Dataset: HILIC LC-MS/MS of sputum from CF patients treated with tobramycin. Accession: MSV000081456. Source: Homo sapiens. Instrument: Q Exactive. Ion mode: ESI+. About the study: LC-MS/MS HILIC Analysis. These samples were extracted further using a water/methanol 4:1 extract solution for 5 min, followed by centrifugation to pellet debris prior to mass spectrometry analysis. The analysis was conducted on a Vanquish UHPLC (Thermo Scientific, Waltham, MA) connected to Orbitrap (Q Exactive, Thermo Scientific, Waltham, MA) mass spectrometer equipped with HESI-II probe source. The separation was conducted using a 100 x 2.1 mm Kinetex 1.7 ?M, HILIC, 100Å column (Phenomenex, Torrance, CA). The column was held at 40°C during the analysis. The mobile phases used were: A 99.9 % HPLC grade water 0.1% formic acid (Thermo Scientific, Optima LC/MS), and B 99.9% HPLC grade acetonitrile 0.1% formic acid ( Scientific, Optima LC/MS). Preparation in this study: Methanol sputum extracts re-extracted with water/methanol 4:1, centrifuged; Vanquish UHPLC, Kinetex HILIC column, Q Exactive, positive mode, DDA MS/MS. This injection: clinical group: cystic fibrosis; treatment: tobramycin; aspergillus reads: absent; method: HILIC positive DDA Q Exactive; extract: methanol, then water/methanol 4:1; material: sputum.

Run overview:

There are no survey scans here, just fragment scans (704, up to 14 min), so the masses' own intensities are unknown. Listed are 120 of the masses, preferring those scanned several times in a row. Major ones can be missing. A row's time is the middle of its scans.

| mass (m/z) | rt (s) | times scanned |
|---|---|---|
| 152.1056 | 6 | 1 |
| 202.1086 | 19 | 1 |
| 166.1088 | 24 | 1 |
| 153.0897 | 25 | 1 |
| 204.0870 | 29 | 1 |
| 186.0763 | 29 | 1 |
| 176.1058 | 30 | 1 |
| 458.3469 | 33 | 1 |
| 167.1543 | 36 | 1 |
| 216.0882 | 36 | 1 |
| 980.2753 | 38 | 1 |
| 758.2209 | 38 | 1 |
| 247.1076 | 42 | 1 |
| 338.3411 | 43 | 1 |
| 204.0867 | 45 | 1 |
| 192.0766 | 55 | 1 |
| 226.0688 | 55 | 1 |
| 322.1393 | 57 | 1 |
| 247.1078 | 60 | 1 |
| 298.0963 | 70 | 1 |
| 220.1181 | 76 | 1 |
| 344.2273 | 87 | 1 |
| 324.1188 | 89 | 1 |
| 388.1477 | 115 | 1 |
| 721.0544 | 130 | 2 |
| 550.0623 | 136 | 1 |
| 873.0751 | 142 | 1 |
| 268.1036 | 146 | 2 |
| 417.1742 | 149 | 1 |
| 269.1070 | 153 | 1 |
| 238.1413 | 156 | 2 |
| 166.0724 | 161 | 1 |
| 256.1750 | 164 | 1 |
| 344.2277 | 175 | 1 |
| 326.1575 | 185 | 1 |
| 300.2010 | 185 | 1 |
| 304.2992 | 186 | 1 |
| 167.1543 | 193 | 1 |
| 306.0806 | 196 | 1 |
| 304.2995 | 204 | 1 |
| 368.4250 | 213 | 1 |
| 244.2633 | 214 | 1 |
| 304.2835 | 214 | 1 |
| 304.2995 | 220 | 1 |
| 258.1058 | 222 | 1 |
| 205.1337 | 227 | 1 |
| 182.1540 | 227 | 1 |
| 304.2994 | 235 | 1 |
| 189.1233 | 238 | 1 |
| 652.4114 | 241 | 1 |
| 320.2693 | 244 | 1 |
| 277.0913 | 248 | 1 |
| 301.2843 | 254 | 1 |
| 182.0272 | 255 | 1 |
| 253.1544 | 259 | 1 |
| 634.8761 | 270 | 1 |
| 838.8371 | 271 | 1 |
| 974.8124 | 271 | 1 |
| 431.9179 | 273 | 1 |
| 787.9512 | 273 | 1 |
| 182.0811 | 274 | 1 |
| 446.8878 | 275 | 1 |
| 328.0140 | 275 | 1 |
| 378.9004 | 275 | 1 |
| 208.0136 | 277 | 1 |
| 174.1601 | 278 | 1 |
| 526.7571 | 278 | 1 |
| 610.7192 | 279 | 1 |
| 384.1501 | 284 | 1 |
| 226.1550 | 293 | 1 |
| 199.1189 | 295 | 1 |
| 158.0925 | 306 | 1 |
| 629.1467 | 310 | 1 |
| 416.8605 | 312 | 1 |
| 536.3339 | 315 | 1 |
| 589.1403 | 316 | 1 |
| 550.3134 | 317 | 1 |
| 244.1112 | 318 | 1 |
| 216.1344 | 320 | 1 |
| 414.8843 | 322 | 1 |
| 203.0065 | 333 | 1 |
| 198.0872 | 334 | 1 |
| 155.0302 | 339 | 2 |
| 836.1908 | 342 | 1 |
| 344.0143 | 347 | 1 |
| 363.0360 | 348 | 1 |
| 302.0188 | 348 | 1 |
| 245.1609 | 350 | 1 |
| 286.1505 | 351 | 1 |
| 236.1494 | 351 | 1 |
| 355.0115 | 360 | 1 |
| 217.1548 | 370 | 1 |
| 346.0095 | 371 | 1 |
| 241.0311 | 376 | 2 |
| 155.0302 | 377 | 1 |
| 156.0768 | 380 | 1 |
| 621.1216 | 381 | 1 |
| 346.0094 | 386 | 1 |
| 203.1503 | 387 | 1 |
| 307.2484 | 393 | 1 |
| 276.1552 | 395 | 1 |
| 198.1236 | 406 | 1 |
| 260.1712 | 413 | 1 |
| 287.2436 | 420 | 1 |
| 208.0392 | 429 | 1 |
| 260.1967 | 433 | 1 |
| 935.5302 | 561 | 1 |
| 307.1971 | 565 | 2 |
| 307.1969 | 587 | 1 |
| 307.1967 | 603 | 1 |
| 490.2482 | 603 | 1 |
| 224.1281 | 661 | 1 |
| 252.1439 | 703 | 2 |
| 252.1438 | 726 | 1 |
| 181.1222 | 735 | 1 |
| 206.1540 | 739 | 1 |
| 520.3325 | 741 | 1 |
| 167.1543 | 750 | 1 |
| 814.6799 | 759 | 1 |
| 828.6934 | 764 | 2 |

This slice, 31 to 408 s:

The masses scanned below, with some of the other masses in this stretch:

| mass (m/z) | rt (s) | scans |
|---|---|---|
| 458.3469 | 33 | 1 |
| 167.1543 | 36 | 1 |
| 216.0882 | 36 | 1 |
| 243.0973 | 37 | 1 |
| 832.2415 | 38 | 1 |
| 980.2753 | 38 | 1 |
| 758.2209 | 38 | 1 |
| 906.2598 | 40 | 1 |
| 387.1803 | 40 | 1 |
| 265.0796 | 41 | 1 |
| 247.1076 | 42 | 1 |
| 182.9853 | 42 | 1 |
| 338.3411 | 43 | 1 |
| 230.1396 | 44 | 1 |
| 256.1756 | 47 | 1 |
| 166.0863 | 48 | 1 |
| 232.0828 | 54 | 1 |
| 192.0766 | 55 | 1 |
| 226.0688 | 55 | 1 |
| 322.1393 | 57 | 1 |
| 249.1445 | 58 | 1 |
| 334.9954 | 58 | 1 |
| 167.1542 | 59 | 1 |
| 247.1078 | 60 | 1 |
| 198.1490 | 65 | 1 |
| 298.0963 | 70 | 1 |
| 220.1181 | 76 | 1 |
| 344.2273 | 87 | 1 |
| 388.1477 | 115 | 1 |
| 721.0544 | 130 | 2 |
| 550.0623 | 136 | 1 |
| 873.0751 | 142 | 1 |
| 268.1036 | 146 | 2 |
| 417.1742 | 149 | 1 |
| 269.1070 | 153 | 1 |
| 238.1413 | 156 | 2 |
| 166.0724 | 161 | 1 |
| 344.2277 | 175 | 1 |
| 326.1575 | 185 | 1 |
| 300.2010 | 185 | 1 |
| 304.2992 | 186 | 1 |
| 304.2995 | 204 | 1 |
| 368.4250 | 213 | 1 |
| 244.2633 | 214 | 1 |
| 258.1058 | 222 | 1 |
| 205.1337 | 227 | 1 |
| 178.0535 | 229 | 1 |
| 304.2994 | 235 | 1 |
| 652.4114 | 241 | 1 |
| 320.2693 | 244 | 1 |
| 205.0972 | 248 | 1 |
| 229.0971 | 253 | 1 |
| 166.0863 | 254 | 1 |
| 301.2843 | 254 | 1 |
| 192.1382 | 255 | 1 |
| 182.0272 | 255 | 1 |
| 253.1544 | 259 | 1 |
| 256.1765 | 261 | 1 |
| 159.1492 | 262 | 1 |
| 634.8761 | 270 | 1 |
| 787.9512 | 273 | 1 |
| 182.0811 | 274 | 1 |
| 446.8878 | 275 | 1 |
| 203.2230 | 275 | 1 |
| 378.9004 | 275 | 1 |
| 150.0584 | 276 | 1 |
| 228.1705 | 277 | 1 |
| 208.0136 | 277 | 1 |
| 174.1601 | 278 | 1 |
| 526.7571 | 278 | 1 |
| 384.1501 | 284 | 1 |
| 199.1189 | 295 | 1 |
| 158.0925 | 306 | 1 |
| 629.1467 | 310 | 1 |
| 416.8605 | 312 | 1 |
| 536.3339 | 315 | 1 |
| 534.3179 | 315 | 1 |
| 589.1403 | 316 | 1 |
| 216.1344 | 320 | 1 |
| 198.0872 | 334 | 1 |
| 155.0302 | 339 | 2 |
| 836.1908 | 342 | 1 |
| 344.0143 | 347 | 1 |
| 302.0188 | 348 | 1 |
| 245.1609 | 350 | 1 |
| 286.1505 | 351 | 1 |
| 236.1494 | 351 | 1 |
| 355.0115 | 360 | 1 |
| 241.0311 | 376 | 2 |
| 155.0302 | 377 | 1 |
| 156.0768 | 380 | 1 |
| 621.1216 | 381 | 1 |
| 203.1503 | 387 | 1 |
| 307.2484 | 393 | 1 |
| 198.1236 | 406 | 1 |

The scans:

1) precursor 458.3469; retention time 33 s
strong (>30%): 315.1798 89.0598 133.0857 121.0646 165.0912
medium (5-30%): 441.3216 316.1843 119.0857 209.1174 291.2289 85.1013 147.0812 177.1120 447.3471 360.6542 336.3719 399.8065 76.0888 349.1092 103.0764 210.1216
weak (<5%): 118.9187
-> Ion C25H48NO6+, likely [M+NH4]+ of C25H44O6; structure open. (p = 0.97). Likely class: Benzene and substituted derivatives.
Peak formulas, by exact mass: m/z 85.1013 C6H13+; m/z 119.0857 C9H11+; m/z 121.0646 C8H9O+; m/z 147.0812 C10H11O+; m/z 165.0912 C10H13O2+; m/z 209.1174 C12H17O3+; m/z 315.1798 C16H27O6+; m/z 441.3216 C25H45O6+ (loss of NH3)
Ranked candidates for C25H44O6 [M+NH4]+: CCCCCCC(C)(C)c1ccc(OCCOCCOCCOCCOCCO)cc1 (28%); CCCCCCCCCc1ccc(OCCOCCOCCOCCOCCO)cc1 (14%); other (58%)

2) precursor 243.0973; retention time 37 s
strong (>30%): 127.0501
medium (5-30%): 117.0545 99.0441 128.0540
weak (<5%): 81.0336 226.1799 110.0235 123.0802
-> [M+H]+ of C10H14N2O5, probably Thymidine, Cc1cn(C2CC(O)C(CO)O2)c(=O)[nH]c1=O. (p = 0.86).
Peak formulas, by exact mass: m/z 81.0336 C5H5O+; m/z 99.0441 C5H7O2+; m/z 117.0545 C5H9O3+ (*C1CC(O)C(CO)O1); m/z 127.0501 C5H7N2O2+ (*n1cc(C)c(=O)[nH]c1=O)
Ranked candidates for C10H14N2O5 [M+H]+: Thymidine, Cc1cn(C2CC(O)C(CO)O2)c(=O)[nH]c1=O (86%); CC=C1C(=O)NC(=O)N1C1CC(O)C(CO)O1 (4%); other (10%)

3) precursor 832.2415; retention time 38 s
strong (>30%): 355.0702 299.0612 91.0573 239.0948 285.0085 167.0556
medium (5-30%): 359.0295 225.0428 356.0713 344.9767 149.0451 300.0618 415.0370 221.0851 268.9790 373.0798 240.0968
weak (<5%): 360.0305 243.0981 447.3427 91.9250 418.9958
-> Reads as siloxane background ion. (p = 0.95)

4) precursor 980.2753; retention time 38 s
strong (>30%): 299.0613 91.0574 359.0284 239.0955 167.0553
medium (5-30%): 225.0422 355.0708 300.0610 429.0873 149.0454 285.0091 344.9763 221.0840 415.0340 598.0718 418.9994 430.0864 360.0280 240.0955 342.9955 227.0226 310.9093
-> Reads as siloxane background ion. (p = 0.95)

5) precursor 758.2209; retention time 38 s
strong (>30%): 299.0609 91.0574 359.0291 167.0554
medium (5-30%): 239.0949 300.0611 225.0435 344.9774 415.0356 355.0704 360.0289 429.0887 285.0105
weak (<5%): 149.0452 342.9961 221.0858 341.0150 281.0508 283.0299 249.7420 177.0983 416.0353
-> Reads as siloxane background ion. (p = 0.95)

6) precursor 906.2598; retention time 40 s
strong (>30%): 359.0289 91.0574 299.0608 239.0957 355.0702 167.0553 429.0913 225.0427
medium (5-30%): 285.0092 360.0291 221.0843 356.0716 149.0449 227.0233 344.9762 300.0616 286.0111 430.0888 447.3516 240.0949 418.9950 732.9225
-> Reads as siloxane background ion. (p = 0.95)

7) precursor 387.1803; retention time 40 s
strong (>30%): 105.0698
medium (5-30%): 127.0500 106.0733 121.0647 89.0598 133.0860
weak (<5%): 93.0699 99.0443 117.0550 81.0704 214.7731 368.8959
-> Ion C22H27O6+, likely [M+H]+ of C22H26O6; structure open. (p = 0.89).
Peak formulas, by exact mass: m/z 105.0698 C8H9+; m/z 121.0647 C8H9O+
Ranked candidates for C22H26O6 [M+H]+: Cc1ccc(C2OC3COC(c4ccc(C)cc4)OC3C(C(O)CO)O2)cc1 (51%); Cc1ccc(C2OCC(C3OC(c4ccc(C)cc4)OC3C(O)CO)O2)cc1 (5%); Cc1ccc(C2OCC(C(O)C(O)C3COC(c4ccc(C)cc4)O3)O2)cc1 (4%); other (40%)

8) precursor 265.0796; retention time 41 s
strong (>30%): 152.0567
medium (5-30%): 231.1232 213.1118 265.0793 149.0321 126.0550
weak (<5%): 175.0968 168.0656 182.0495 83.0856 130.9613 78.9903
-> Appears at about the same time as scan 2, and together they fit one molecule, C10H14N2O5, as [M+H]+ there and [M+Na]+ here. So this ion is probably C10H14N2NaO5+.

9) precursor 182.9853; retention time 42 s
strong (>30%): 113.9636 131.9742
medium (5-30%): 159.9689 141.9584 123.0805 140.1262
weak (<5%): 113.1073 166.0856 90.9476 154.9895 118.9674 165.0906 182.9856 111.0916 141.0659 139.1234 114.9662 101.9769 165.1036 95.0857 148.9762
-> Reads as inorganic or metal-containing ion. (p = 0.80)

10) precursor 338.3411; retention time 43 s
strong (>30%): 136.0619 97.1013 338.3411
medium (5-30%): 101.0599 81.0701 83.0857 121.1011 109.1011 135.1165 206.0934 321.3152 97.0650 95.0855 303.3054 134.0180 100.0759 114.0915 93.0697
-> Ion formula probably C22H44NO+. This spectrum alone may not be enough to confirm it.

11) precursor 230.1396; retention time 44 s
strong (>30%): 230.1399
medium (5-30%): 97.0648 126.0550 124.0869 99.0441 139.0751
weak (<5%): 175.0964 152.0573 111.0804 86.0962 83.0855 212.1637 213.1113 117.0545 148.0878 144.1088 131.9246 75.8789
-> Composition C12H16N5+; not identified further. This scan alone may not settle the call.

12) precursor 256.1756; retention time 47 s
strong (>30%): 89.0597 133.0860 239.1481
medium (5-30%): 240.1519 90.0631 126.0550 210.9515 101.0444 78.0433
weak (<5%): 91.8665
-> Tentatively pentaethylene glycol, OCCOCCOCCOCCOCCO (C10H22O6, [M+NH4]+). (p = 0.51). Likely class: Organooxygen compounds.
Peak formulas, by exact mass: m/z 89.0597 C4H9O2+; m/z 133.0860 C6H13O3+; m/z 239.1481 C10H23O6+ (loss of NH3)
Ranked candidates for C10H22O6 [M+NH4]+: pentaethylene glycol, OCCOCCOCCOCCOCCO (51%); other (49%)

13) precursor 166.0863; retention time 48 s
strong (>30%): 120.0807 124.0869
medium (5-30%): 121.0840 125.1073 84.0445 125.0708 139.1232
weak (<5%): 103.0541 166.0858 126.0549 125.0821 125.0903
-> Tentatively Phenylalanine, NC(Cc1ccccc1)C(=O)O or a related isomer (C9H11NO2, [M+H]+). (p = 0.67).
Peak formulas, by exact mass: m/z 84.0445 C4H6NO+ (loss of C5H6O); m/z 103.0541 C8H7+ (loss of CH5NO2); m/z 120.0807 C8H10N+ (loss of CH2O2); m/z 166.0858 C9H12NO2+ (precursor)
Ranked candidates for C9H11NO2 [M+H]+: Phenylalanine, NC(Cc1ccccc1)C(=O)O (44%); other (56%)

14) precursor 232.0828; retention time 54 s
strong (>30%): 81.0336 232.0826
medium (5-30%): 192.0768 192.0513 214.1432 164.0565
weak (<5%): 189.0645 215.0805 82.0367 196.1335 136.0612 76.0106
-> Ion formula probably C10H10N5O2+. (p = 0.86). Likely class: Imidazopyrimidines.
Peak formulas, by exact mass: m/z 81.0336 C5H5O+; m/z 164.0565 C6H6N5O+ (loss of C4H4O); m/z 192.0513 C7H6N5O2+ (loss of C3H4); m/z 192.0768 C9H10N3O2+ (loss of CN2); m/z 232.0826 C10H10N5O2+ (precursor)

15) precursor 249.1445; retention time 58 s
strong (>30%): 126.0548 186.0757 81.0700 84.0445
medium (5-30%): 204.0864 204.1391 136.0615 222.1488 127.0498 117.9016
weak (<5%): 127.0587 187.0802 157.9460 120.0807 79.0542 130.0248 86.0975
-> Mass differences fit C2H7N to 204.0864. Candidate ion formulas, none certain: C10H21N2O5+ 0.75. Assuming C10H21N2O5+: assigned product ions: 204.0864 C8H14NO5+, 186.0757 C8H12NO4+, 127.0498 C5H7N2O2+, 126.0548 C6H8NO2+, 120.0807 C8H10N+, 84.0445 C4H6NO+, 81.0700 C6H9+, 79.0542 C6H7+.

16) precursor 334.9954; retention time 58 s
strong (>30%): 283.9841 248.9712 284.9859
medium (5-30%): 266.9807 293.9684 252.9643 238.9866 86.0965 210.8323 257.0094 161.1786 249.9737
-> Reads as inorganic or metal-containing ion. (p = 0.65)

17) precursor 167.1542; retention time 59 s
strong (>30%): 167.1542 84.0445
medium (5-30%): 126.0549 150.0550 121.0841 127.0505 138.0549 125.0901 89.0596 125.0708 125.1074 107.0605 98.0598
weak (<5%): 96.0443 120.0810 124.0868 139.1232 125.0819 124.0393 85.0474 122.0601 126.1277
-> Composition C10H19N2+; not identified further. This scan alone may not settle the call.

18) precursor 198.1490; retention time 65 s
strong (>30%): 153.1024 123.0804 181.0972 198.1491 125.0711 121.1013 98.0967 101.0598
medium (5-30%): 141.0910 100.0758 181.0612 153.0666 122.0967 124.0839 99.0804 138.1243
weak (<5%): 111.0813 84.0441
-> Ion C11H20NO2+, likely [M+H]+ of C11H19NO2; structure open. (p = 0.71).
Peak formulas, by exact mass: m/z 84.0441 C4H6NO+; m/z 98.0967 C6H12N+; m/z 99.0804 C6H11O+ (loss of C5H9NO); m/z 100.0758 C5H10NO+ (loss of C6H10O); m/z 101.0598 C5H9O2+ (loss of C6H11N); m/z 111.0813 C7H11O+ (loss of C4H9NO); m/z 121.1013 C9H13+ (loss of C2H7NO2); m/z 122.0967 C8H12N+ (loss of C3H8O2); m/z 123.0804 C8H11O+ (loss of C3H9NO); m/z 141.0910 C8H13O2+ (loss of C3H7N); m/z 198.1491 C11H20NO2+ (precursor)

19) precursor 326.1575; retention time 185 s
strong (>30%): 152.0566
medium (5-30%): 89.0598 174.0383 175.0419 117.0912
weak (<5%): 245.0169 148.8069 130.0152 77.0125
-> Small ions: 117.0912 C6H13O2+, 89.0598 C4H9O2+.

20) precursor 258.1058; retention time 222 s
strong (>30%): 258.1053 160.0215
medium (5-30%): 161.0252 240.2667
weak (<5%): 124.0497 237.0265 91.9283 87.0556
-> Candidate ion formulas, none certain: C14H16N3S+ 0.21.

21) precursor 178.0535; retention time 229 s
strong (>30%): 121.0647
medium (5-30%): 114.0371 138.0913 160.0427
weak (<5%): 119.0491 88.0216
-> Ion formula probably C6H12NO3S+. Another ion of the same compound would help confirm this. Much of the strong signal is not assigned to this ion.

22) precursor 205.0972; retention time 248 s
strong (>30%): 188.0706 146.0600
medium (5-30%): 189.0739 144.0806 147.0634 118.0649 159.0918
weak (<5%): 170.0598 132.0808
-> Level 2: Tryptophan | C11H12N2O2 | [M+H]+ | NC(Cc1c[nH]c2ccccc12)C(=O)O Could also be O=C(O)CNCc1c[nH]c2ccccc12.
Peak formulas, by exact mass: m/z 118.0649 C8H8N+ (loss of C3H5NO2); m/z 132.0808 C9H10N+ (loss of C2H3NO2); m/z 144.0806 C10H10N+ (loss of CH3NO2); m/z 146.0600 C9H8NO+ (loss of C2H5NO); m/z 159.0918 C10H11N2+ (loss of CH2O2); m/z 170.0598 C11H8NO+ (loss of H2O + NH3); m/z 188.0706 C11H10NO2+ (loss of NH3)

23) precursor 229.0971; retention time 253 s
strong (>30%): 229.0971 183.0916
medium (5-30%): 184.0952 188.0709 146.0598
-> Ion formula probably C13H13N2O2+. (p = 0.76).
Peak formulas, by exact mass: m/z 146.0598 C9H8NO+ (loss of C4H5NO); m/z 183.0916 C12H11N2+ (loss of CH2O2); m/z 188.0709 C11H10NO2+ (loss of C2H3N); m/z 229.0971 C13H13N2O2+ (precursor)
Ranked candidates for C13H12N2O2 [M+H]+: CC1=NC(C(=O)O)Cc2c1[nH]c1ccccc21 (32%); other (68%)

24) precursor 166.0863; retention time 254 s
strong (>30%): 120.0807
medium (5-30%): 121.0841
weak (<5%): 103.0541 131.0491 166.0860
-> Best structure, with high confidence: Phenylalanine, NC(Cc1ccccc1)C(=O)O (C9H11NO2, [M+H]+). (p = 0.92). Likely class: Carboxylic acids and derivatives.
Peak formulas, by exact mass: m/z 103.0541 C8H7+ (loss of CH5NO2); m/z 120.0807 C8H10N+ phenylalanine immonium; m/z 166.0860 C9H12NO2+ (precursor)
Ranked candidates for C9H11NO2 [M+H]+: Phenylalanine, NC(Cc1ccccc1)C(=O)O (92%); other (8%)

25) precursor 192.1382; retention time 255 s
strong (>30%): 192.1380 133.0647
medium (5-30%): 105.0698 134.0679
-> Composition C12H18NO+; not identified further. (p = 1.00).
Peak formulas, by exact mass: m/z 105.0698 C8H9+ (loss of C4H9NO); m/z 133.0647 C9H9O+ (loss of C3H9N); m/z 192.1380 C12H18NO+ (precursor)
Ranked candidates for C12H18NO [M]+: trimethyl-[2-(4-methylphenyl)-2-oxoethyl]azanium, Cc1ccc(C(=O)C[N+](C)(C)C)cc1 (22%); other (78%)

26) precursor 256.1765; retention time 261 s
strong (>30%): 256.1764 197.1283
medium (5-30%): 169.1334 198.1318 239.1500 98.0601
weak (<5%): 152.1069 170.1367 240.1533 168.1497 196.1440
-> Ion C11H22N5O2+, likely [M+H]+ of C11H21N5O2; structure open. (p = 0.97).
Peak formulas, by exact mass: m/z 98.0601 C5H8NO+; m/z 152.1069 C9H14NO+; m/z 169.1334 C9H17N2O+ (loss of C2H5N3O); m/z 197.1283 C10H17N2O2+ (loss of CH5N3); m/z 239.1500 C11H19N4O2+ (loss of NH3); m/z 256.1764 C11H22N5O2+ (precursor)
Ranked candidates for C11H21N5O2 [M+H]+: CC(C)C1NC(=O)C(CCCNC(=N)N)NC1=O (in silico) (18%); other (82%)

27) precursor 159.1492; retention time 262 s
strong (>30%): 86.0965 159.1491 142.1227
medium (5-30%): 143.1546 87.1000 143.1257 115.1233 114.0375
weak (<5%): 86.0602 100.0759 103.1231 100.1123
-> [M+H]+, C8H18N2O, CCC(=O)NCCCCCN, C3:0 Cadaverine [level 2].
Peak formulas, by exact mass: m/z 86.0602 C4H8NO+ (*CNC(=O)CC); m/z 86.0965 C5H12N+ (*CCCCCN); m/z 103.1231 C5H15N2+ (*NCCCCCN); m/z 142.1227 C8H16NO+ (loss of NH3); m/z 159.1491 C8H19N2O+ (precursor)

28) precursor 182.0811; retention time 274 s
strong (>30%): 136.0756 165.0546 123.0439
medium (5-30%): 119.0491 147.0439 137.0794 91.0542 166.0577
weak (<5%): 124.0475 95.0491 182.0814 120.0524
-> Putatively Tyrosine (C9H11NO3, [M+H]+): NC(Cc1ccc(O)cc1)C(=O)O.
Peak formulas, by exact mass: m/z 91.0542 C7H7+ (loss of C2H5NO3); m/z 95.0491 C6H7O+ (loss of C3H5NO2); m/z 119.0491 C8H7O+ (loss of CH5NO2); m/z 123.0439 C7H7O2+ (loss of C2H5NO); m/z 136.0756 C8H10NO+ (loss of CH2O2); m/z 147.0439 C9H7O2+ (loss of H2O + NH3); m/z 165.0546 C9H9O3+ (loss of NH3); m/z 182.0814 C9H12NO3+ (precursor)

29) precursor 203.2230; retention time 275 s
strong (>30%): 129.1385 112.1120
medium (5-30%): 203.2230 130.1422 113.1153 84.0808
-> [M+H]+ of C10H26N4: Spermine, NCCCNCCCCNCCCN, or an isomer much like it. (p = 0.93).
Peak formulas, by exact mass: m/z 84.0808 C5H10N+; m/z 129.1385 C7H17N2+ (loss of C3H10N2); m/z 203.2230 C10H27N4+ (precursor)
Ranked candidates for C10H26N4 [M+H]+: Spermine, NCCCNCCCCNCCCN (47%); other (53%)

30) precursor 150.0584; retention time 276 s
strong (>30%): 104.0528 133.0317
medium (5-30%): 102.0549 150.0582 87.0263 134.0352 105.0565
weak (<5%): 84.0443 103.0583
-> Best structure, with high confidence: Methionine, CSCCC(N)C(=O)O (C5H11NO2S, [M+H]+). (p = 0.91). Likely class: Carboxylic acids and derivatives.
Peak formulas, by exact mass: m/z 87.0263 C4H7S+ (loss of CH5NO2); m/z 102.0549 C4H8NO2+ (loss of CH4S); m/z 104.0528 C4H10NS+ (loss of CH2O2); m/z 133.0317 C5H9O2S+ (loss of NH3); m/z 150.0582 C5H12NO2S+ (precursor)
Ranked candidates for C5H11NO2S [M+H]+: Methionine, CSCCC(N)C(=O)O (91%); other (9%)

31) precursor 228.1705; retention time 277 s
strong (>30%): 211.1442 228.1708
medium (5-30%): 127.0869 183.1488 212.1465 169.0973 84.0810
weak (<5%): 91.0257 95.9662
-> Ion C11H22N3O2+, likely [M+H]+ of C11H21N3O2; structure open. (p = 0.88).
Peak formulas, by exact mass: m/z 84.0810 C5H10N+; m/z 127.0869 C6H11N2O+; m/z 169.0973 C8H13N2O2+ (loss of C3H9N); m/z 183.1488 C10H19N2O+ (loss of CH3NO); m/z 211.1442 C11H19N2O2+ (loss of NH3); m/z 228.1708 C11H22N3O2+ (precursor)
Ranked candidates for C11H21N3O2 [M+H]+: 3-(4-aminobutyl)-6-propan-2-ylpiperazine-2,5-dione, CC(C)C1NC(=O)C(CCCCN)NC1=O (in silico) (18%); other (82%)

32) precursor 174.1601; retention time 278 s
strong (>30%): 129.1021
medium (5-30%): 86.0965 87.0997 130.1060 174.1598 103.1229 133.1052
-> Composition C8H20N3O+; not identified further. (p = 0.99).
Peak formulas, by exact mass: m/z 86.0965 C5H12N+ (loss of C3H8N2O); m/z 103.1229 C5H15N2+ (loss of C3H5NO); m/z 129.1021 C6H13N2O+ (loss of C2H7N); m/z 174.1598 C8H20N3O+ (precursor)

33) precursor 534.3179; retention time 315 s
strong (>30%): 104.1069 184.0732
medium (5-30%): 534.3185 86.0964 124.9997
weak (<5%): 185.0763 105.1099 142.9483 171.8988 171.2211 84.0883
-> Likely the lipid PC 18:2 (C26H48NO8P, [M+H]+). (p = 0.88).
Peak formulas, by exact mass: m/z 86.0964 C5H12N+; m/z 104.1069 C5H14NO+; m/z 124.9997 C2H6O4P+; m/z 184.0732 C5H15NO4P+; m/z 534.3185 C26H49NO8P+ (precursor)

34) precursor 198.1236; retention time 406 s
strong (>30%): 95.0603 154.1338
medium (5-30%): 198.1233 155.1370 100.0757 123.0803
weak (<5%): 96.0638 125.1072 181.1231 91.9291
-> Ion C9H16N3O2+, likely [M+H]+ of C9H15N3O2; structure open. (p = 0.75).
Peak formulas, by exact mass: m/z 95.0603 C5H7N2+; m/z 100.0757 C5H10NO+ (loss of C4H6N2O); m/z 123.0803 C8H11O+ (loss of CH5N3O); m/z 154.1338 C8H16N3+ (loss of CO2); m/z 198.1233 C9H16N3O2+ (precursor)

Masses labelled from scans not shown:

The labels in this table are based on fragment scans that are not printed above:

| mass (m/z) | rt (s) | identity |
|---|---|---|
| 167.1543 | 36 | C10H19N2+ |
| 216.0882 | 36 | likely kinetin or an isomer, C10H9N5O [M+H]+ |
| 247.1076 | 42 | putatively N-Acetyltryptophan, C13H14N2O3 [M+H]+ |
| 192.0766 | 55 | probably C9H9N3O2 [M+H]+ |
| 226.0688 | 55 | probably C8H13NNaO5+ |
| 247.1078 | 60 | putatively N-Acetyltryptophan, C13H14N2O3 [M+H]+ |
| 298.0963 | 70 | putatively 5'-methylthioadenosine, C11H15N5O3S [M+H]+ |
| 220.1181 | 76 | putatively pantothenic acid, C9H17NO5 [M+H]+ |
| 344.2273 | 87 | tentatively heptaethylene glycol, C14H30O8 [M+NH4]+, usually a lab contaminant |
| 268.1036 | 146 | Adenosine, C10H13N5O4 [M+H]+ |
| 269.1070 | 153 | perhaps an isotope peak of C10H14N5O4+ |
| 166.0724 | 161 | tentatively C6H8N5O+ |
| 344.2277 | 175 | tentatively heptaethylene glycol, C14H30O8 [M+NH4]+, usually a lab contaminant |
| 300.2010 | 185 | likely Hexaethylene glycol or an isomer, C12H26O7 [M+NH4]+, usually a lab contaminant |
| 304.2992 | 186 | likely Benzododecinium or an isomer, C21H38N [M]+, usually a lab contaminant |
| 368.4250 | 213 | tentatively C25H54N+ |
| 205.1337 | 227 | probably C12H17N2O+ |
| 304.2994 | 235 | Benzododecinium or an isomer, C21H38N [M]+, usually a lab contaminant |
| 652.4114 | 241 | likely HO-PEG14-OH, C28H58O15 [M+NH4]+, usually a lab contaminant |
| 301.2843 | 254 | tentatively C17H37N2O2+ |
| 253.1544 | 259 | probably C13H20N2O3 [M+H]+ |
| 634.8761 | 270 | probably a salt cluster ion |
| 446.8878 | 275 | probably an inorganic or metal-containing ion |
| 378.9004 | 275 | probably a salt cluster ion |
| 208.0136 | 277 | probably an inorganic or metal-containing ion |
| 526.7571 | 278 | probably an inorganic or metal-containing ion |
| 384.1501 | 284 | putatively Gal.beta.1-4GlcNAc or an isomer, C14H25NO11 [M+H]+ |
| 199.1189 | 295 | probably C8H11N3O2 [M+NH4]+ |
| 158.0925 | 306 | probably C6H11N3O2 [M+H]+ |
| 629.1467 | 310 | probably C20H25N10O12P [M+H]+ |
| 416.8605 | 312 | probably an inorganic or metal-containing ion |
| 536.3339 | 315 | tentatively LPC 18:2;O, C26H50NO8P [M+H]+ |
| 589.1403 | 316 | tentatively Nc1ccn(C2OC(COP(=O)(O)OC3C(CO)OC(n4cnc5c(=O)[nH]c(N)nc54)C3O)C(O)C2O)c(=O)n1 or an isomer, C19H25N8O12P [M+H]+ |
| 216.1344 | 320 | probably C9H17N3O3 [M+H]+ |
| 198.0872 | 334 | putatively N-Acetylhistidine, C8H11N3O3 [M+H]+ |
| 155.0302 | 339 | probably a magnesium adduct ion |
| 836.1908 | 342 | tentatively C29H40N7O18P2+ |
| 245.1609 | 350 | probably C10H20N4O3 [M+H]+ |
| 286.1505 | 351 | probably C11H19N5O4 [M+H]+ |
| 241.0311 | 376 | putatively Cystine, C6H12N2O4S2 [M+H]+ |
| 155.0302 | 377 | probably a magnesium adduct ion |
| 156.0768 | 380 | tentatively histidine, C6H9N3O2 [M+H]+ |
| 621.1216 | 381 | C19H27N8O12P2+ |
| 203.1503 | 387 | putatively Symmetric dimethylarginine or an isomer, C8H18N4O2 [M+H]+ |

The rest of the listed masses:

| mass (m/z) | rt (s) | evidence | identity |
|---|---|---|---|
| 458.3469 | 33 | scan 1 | probably C25H44O6 [M+NH4]+ |
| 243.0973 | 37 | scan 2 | likely Thymidine, C10H14N2O5 [M+H]+ |
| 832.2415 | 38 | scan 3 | probably a siloxane background ion |
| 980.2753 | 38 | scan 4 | probably a siloxane background ion |
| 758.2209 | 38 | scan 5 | probably a siloxane background ion |
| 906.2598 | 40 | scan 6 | probably a siloxane background ion |
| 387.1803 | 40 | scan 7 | probably C22H26O6 [M+H]+ |
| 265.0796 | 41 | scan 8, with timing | probably [M+Na]+ of the molecule that gives 243.0973 (likely Thymidine) |
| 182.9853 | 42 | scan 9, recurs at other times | probably an inorganic or metal-containing ion (perhaps background, or a peak's tail) |
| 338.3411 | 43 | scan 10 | tentatively C22H44NO+ |
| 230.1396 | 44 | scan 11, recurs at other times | probably C12H16N5+ (perhaps background, or a peak's tail) |
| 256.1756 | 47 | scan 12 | tentatively pentaethylene glycol, C10H22O6 [M+NH4]+, usually a lab contaminant |
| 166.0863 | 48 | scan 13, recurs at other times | tentatively Phenylalanine or an isomer, C9H11NO2 [M+H]+ (perhaps background, or a peak's tail) |
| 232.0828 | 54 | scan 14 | tentatively C10H10N5O2+ |
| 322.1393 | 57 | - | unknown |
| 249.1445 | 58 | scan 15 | unknown |
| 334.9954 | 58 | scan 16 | probably an inorganic or metal-containing ion |
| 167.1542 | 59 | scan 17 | probably C10H19N2+ |
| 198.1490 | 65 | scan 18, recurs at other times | probably C11H19NO2 [M+H]+ (perhaps background, or a peak's tail) |
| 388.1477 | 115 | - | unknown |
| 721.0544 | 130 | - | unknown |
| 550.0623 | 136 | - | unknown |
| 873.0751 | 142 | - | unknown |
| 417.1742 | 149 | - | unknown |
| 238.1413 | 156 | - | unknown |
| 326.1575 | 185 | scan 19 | unknown |
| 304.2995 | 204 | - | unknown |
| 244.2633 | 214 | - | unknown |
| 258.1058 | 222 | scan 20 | unknown |
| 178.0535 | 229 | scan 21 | tentatively C6H12NO3S+ (the spectrum may be mixed) |
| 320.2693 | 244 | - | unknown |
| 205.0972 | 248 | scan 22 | putatively Tryptophan or an isomer, C11H12N2O2 [M+H]+ |
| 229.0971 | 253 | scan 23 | tentatively C13H13N2O2+ |
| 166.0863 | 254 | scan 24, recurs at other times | Phenylalanine, C9H11NO2 [M+H]+ (perhaps background, or a peak's tail) |
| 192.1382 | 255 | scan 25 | C12H18NO+ |
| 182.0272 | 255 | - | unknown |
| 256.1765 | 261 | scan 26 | probably C11H21N5O2 [M+H]+ |
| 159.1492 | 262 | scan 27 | putatively C3:0 Cadaverine, C8H18N2O [M+H]+ |
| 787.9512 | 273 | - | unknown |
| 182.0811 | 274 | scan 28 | putatively Tyrosine, C9H11NO3 [M+H]+ |
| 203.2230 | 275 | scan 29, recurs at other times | Spermine or an isomer, C10H26N4 [M+H]+ (perhaps background, or a peak's tail) |
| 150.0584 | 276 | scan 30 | Methionine, C5H11NO2S [M+H]+ |
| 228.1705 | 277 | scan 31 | probably C11H21N3O2 [M+H]+ |
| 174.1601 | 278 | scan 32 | C8H20N3O+ |
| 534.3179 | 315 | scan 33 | likely PC 18:2, C26H48NO8P [M+H]+ |
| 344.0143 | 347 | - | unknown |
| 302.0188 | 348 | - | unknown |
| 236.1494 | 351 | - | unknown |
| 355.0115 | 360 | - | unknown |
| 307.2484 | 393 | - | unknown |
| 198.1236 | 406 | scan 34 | probably C9H15N3O2 [M+H]+ |

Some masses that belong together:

- At 37 s, 2 masses probably come from one molecule, likely Thymidine (C10H14N2O5): 243.0973 [M+H]+ and 265.0796 [M+Na]+.